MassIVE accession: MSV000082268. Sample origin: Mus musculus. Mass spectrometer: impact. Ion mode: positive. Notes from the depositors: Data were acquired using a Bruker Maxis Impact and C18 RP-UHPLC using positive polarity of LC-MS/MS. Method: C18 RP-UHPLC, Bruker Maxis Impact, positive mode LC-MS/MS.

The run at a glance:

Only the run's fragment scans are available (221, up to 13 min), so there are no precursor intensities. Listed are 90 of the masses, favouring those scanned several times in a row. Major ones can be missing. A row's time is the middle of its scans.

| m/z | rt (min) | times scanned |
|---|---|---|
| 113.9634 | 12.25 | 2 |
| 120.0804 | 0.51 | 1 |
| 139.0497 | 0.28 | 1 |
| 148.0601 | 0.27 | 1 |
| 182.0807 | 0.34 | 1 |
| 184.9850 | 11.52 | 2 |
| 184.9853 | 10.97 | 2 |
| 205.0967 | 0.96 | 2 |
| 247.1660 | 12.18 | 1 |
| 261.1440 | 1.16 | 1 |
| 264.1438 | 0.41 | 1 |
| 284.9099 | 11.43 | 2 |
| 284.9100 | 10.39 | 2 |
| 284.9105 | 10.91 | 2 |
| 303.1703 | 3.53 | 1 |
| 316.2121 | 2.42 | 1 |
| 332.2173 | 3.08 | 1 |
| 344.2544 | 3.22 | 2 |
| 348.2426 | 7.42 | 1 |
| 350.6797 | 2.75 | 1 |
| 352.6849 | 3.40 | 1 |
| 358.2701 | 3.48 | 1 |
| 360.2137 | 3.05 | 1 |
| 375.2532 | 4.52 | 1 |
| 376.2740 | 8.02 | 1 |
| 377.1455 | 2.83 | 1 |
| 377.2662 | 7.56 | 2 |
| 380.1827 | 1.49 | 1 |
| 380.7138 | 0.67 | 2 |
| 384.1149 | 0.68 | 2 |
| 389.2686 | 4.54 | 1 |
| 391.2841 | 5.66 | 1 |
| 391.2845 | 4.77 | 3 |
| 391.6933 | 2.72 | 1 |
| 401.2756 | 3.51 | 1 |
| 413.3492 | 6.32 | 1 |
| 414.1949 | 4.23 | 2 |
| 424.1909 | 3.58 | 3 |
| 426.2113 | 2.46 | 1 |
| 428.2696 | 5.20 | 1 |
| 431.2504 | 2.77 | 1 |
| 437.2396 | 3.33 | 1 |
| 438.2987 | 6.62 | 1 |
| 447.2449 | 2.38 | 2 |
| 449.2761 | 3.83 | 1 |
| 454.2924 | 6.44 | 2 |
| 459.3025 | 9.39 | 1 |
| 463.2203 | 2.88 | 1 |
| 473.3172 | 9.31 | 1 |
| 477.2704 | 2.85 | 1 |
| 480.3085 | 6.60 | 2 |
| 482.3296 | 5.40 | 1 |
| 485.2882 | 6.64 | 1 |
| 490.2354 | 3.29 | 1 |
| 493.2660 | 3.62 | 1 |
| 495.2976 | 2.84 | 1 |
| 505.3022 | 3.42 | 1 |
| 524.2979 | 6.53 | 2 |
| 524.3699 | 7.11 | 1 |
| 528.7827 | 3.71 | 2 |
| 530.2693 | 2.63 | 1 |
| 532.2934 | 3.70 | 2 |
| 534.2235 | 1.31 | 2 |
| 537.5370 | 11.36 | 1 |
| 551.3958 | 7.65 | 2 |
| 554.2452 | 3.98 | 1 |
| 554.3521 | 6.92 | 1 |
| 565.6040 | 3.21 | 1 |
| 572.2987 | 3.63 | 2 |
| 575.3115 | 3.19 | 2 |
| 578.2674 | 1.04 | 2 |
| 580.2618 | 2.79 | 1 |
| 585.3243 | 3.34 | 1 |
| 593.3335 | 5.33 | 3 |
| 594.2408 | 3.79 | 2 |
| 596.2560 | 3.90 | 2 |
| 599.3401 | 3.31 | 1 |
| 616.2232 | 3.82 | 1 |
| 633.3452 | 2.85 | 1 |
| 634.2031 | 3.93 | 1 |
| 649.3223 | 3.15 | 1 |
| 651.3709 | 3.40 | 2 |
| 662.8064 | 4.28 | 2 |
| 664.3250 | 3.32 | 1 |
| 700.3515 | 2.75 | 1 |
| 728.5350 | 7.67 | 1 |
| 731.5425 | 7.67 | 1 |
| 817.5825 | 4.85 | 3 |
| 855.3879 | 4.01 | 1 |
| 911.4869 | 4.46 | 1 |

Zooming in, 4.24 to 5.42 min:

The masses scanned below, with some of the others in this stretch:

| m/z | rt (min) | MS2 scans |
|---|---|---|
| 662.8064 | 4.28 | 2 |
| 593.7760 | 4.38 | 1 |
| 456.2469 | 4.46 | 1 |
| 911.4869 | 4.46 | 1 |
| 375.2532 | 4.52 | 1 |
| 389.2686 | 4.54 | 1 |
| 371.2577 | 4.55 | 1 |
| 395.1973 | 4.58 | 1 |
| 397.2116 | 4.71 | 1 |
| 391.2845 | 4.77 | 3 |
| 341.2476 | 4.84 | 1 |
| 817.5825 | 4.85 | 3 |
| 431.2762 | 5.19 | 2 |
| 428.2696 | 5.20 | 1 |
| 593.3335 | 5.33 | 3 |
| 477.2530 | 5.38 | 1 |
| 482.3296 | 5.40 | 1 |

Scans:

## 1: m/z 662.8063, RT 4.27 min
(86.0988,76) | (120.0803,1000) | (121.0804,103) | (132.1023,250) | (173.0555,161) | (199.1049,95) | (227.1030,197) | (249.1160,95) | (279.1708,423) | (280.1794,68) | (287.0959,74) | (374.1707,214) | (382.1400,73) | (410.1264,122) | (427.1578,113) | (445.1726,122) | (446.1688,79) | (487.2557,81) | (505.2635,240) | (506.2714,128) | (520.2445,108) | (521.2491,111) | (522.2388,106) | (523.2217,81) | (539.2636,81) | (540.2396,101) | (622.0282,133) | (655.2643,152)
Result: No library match. No confident formula. Small ions: 173.0555 C6H9N2O4+, 120.0803 C8H10N+. Commonly read as 120.0803 (phenylalanine immonium), though other structures fit.

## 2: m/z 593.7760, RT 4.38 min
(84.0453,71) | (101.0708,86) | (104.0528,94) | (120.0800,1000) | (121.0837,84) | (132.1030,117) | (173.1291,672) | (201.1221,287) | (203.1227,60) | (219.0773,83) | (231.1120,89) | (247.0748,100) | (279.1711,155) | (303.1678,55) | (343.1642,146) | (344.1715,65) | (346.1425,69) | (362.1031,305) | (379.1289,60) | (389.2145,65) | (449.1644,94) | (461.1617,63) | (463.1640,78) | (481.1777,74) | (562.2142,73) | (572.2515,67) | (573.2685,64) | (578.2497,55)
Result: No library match. No confident formula. Small ions: 120.0800 C8H10N+, 101.0708 C4H9N2O+. Commonly read as 120.0800 (phenylalanine immonium), though other structures fit.

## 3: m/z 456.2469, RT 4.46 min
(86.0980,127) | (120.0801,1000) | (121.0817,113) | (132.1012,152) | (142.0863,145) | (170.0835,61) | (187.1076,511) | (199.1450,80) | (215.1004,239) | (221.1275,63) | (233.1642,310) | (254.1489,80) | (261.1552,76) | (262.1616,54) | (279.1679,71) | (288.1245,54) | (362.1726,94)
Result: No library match. No confident formula. Small ions: 142.0863 C7H12NO2+, 132.1012 C6H14NO2+, 120.0801 C8H10N+. Commonly read as 120.0801 (phenylalanine immonium), though other structures fit.

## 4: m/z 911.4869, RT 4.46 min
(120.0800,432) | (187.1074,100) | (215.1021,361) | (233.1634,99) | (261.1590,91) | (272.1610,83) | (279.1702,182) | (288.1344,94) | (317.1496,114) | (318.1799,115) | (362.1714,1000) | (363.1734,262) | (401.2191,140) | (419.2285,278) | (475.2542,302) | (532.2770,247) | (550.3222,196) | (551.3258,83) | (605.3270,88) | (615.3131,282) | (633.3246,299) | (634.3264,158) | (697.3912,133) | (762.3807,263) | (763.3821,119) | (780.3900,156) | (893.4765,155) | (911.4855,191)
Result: C45H67N8O12+; most likely C45H66N8O12 as [M+H]+. No structure assigned.
Assigned peaks:
- 120.0800 C8H10N+
- 187.1074 C8H15N2O3+
- 215.1021 C9H15N2O4+
- 233.1634 C14H21N2O+
- 261.1590 C15H21N2O2+
- 272.1610 C13H18N7+
- 279.1702 C15H23N2O3+
- 318.1799 C17H24N3O3+
- 362.1714 C19H20N7O+
- 401.2191 C22H25N8+
- 634.3264 C27H48N5O12+
- 893.4765 C45H65N8O11+
- 911.4855 C45H67N8O12+ precursor

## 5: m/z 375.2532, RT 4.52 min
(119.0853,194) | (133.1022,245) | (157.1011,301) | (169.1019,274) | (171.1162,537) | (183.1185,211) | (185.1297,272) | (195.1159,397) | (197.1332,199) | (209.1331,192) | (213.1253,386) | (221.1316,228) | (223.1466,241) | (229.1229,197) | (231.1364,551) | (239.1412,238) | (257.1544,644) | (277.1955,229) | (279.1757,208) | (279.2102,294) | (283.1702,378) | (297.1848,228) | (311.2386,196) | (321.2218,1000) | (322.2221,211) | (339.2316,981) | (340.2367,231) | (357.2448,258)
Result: Ion formula C23H35O4+; adduct and structure open. Another ion of the same compound would help confirm this.

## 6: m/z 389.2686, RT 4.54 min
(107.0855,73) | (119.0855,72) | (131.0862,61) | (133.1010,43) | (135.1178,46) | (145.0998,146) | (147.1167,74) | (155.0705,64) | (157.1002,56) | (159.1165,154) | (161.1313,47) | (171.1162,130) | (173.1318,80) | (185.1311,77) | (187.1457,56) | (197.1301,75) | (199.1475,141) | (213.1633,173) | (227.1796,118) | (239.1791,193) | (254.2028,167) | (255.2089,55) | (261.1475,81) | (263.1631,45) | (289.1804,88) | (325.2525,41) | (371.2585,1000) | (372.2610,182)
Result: C24H37O4+; most likely C24H40O6 as [M+H-2H2O]+. No structure assigned.
Candidates for C24H40O6 [M+H-2H2O]+, with the chance of each:
- alpha-Phocaecholic acid, CC(CC(O)C(=O)O)C1CCC2C3C(O)CC4CC(O)CCC4(C)C3CC(O)C12C 0.45
- CC(CC(O)C(=O)O)C1CC(O)C2C3C(O)CC4CC(O)CCC4(C)C3CCC12C 0.04
- none of these 0.51
Assigned peaks:
- 107.0855 C8H11+
- 119.0855 C9H11+
- 133.1010 C10H13+
- 145.0998 C11H13+
- 147.1167 C11H15+
- 155.0705 C8H11O3+
- 157.1002 C12H13+
- 159.1165 C12H15+
- 161.1313 C12H17+
- 171.1162 C13H15+
- 173.1318 C13H17+
- 185.1311 C14H17+
- 199.1475 C15H19+
- 213.1633 C16H21+
- 227.1796 C17H23+
- 239.1791 C18H23+
- 254.2028 C19H26+•
- 261.1475 C16H21O3+
- 263.1631 C16H23O3+
- 325.2525 C23H33O+

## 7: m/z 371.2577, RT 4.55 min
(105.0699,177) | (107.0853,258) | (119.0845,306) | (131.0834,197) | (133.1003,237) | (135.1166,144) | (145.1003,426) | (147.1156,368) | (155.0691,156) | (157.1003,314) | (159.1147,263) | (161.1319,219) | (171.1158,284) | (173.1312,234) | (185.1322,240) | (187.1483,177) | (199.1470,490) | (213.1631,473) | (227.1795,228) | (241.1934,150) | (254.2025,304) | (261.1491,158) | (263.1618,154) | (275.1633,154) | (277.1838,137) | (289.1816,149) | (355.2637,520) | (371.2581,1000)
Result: Ion formula C24H35O3+; adduct and structure open.
Assigned peaks:
- 105.0699 C8H9+
- 107.0853 C8H11+
- 119.0845 C9H11+
- 133.1003 C10H13+
- 135.1166 C10H15+
- 145.1003 C11H13+
- 147.1156 C11H15+
- 155.0691 C8H11O3+
- 157.1003 C12H13+
- 161.1319 C12H17+
- 171.1158 C13H15+
- 173.1312 C13H17+
- 185.1322 C14H17+
- 187.1483 C14H19+
- 199.1470 C15H19+
- 213.1631 C16H21+
- 227.1795 C17H23+
- 241.1934 C18H25+
- 254.2025 C19H26+•
- 275.1633 C17H23O3+
- 371.2581 C24H35O3+ precursor

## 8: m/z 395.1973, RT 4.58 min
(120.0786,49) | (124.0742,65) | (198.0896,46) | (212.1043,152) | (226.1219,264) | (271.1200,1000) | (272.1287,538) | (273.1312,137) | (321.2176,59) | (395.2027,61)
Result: Best ion formula, uncertain: C23H27N2O4+.
Assigned peaks:
- 212.1043 C11H16O4+•
- 226.1219 C15H16NO+
- 271.1200 C16H17NO3+•

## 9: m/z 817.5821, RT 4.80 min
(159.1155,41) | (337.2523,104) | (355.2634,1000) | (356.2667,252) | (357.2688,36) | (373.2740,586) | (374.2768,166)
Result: Ion formula C48H81O10+; adduct and structure open.

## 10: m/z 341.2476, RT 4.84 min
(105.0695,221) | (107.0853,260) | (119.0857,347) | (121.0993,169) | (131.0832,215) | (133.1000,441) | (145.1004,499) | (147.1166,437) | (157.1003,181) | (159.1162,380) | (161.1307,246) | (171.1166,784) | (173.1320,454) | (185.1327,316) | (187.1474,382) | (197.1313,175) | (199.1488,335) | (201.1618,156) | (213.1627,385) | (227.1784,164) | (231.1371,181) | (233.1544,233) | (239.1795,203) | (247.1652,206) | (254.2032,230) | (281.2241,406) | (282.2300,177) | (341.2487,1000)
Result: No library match. Formula candidates: C23H33O2+ 0.90. If C23H33O2+: peaks explained: 239.1795 C18H23+, 231.1371 C15H19O2+, 227.1784 C17H23+, 213.1627 C16H21+, 197.1313 C15H17+, 187.1474 C14H19+, 185.1327 C14H17+, 173.1320 C13H17+, 171.1166 C13H15+, 159.1162 C12H15+, 157.1003 C12H13+, 147.1166 C11H15+, 145.1004 C11H13+, 133.1000 C10H13+, 119.0857 C9H11+, 107.0853 C8H11+, 105.0695 C8H9+.

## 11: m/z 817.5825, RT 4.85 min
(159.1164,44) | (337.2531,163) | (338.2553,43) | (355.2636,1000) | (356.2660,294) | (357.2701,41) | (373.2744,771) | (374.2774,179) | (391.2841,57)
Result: Ion formula C48H81O10+; adduct and structure open.

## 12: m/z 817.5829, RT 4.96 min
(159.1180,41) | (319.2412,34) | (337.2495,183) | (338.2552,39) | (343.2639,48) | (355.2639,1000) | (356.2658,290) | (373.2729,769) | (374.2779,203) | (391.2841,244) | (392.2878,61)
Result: Ion formula C48H81O10+; adduct and structure open. This scan alone may not settle the call.

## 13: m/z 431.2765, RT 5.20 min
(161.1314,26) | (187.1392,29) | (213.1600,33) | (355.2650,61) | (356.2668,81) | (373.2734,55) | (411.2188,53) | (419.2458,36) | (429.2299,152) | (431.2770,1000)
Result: Ion formula C24H40NaO5+; adduct and structure open.

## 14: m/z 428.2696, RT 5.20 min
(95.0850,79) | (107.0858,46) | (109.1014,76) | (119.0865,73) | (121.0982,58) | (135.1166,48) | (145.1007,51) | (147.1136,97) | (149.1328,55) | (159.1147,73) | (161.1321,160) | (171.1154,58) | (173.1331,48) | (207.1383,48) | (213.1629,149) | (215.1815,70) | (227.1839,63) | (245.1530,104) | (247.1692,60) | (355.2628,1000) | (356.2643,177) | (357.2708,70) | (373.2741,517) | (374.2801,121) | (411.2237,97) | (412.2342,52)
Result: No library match. No confident formula. Small ions: 161.1321 C12H17+, 145.1007 C11H13+, 109.1014 C8H13+, 95.0850 C7H11+.

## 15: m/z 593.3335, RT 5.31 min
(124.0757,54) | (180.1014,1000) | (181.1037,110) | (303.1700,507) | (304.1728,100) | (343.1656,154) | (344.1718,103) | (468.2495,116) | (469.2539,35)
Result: Tentatively Urobilinogen, CCC1=C(C)C(Cc2[nH]c(Cc3[nH]c(CC4NC(=O)C(C)=C4CC)c(C)c3CCC(=O)O)c(CCC(=O)O)c2C)NC1=O (C33H44N4O6, [M+H]+).
Candidates for C33H44N4O6 [M+H]+, with the chance of each:
- Urobilinogen, CCC1=C(C)C(Cc2[nH]c(Cc3[nH]c(CC4NC(=O)C(C)=C4CC)c(C)c3CCC(=O)O)c(CCC(=O)O)c2C)NC1=O 0.69
- CCC1=C(C)C(Cc2[nH]c(Cc3[nH]c(CC4NC(=O)C(CC)=C4C)c(C)c3CCC(=O)O)c(CCC(=O)O)c2C)NC1=O 0.06
- none of these 0.25
Assigned peaks:
- 124.0757 C7H10NO+
- 180.1014 C10H14NO2+
- 303.1700 C17H23N2O3+
- 343.1656 C22H21N3O+•
- 344.1718 C19H24N2O4+•
- 468.2495 C28H36O6+•

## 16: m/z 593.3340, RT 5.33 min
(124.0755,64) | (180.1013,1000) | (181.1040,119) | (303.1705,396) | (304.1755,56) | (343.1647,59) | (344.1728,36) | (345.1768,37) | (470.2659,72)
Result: Tentatively Urobilinogen, CCC1=C(C)C(Cc2[nH]c(Cc3[nH]c(CC4NC(=O)C(C)=C4CC)c(C)c3CCC(=O)O)c(CCC(=O)O)c2C)NC1=O (C33H44N4O6, [M+H]+). Likely class: Tetrapyrroles and derivatives.
Candidates for C33H44N4O6 [M+H]+, with the chance of each:
- Urobilinogen, CCC1=C(C)C(Cc2[nH]c(Cc3[nH]c(CC4NC(=O)C(C)=C4CC)c(C)c3CCC(=O)O)c(CCC(=O)O)c2C)NC1=O 0.65
- CCC1=C(C)C(Cc2[nH]c(Cc3[nH]c(CC4NC(=O)C(CC)=C4C)c(C)c3CCC(=O)O)c(CCC(=O)O)c2C)NC1=O 0.06
- none of these 0.29
Assigned peaks:
- 124.0755 C7H10NO+
- 180.1013 C10H14NO2+
- 343.1647 C19H23N2O4+

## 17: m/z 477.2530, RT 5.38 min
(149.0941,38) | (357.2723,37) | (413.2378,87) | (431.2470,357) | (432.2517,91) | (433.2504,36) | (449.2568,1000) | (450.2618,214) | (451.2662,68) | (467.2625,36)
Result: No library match. No confident formula. Mass differences fit CO to 449.2568, CH2O2 to 431.2470.

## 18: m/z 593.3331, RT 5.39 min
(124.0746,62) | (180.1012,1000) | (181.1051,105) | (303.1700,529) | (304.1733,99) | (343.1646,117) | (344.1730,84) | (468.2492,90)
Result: Tentatively Urobilinogen, CCC1=C(C)C(Cc2[nH]c(Cc3[nH]c(CC4NC(=O)C(C)=C4CC)c(C)c3CCC(=O)O)c(CCC(=O)O)c2C)NC1=O (C33H44N4O6, [M+H]+).
Candidates for C33H44N4O6 [M+H]+, with the chance of each:
- Urobilinogen, CCC1=C(C)C(Cc2[nH]c(Cc3[nH]c(CC4NC(=O)C(C)=C4CC)c(C)c3CCC(=O)O)c(CCC(=O)O)c2C)NC1=O 0.65
- CCC1=C(C)C(Cc2[nH]c(Cc3[nH]c(CC4NC(=O)C(CC)=C4C)c(C)c3CCC(=O)O)c(CCC(=O)O)c2C)NC1=O 0.06
- none of these 0.29
Assigned peaks:
- 124.0746 C7H10NO+
- 180.1012 C10H14NO2+
- 303.1700 C17H23N2O3+
- 343.1646 C19H23N2O4+

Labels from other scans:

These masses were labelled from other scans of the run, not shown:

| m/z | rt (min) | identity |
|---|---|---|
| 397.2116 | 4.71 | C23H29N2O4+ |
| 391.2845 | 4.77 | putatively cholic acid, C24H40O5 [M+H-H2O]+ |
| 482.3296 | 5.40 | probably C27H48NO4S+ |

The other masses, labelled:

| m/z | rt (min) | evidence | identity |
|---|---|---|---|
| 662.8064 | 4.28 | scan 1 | unlabelled |
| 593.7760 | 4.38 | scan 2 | unlabelled |
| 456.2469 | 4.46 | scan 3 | unlabelled |
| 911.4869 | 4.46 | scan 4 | probably C45H66N8O12 [M+H]+ |
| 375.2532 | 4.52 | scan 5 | probably C23H35O4+ |
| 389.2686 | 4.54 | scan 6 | probably C24H40O6 [M+H-2H2O]+ |
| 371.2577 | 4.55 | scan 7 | C24H35O3+ |
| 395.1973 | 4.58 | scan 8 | tentatively C23H27N2O4+ |
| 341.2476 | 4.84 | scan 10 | unlabelled |
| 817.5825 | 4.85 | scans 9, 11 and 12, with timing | probably [2M+H]+ of the molecule that gives 391.2845 (putatively cholic acid) |
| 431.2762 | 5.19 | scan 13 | probably C24H40NaO5+ |
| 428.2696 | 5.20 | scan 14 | unlabelled |
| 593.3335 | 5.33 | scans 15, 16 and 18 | tentatively Urobilinogen, C33H44N4O6 [M+H]+ |
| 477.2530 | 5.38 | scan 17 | unlabelled |

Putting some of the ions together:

- At 4.77 min, 2 masses probably come from one molecule, putatively cholic acid (C24H40O5): 391.2845 [M+H-H2O]+ and 817.5825 [2M+H]+.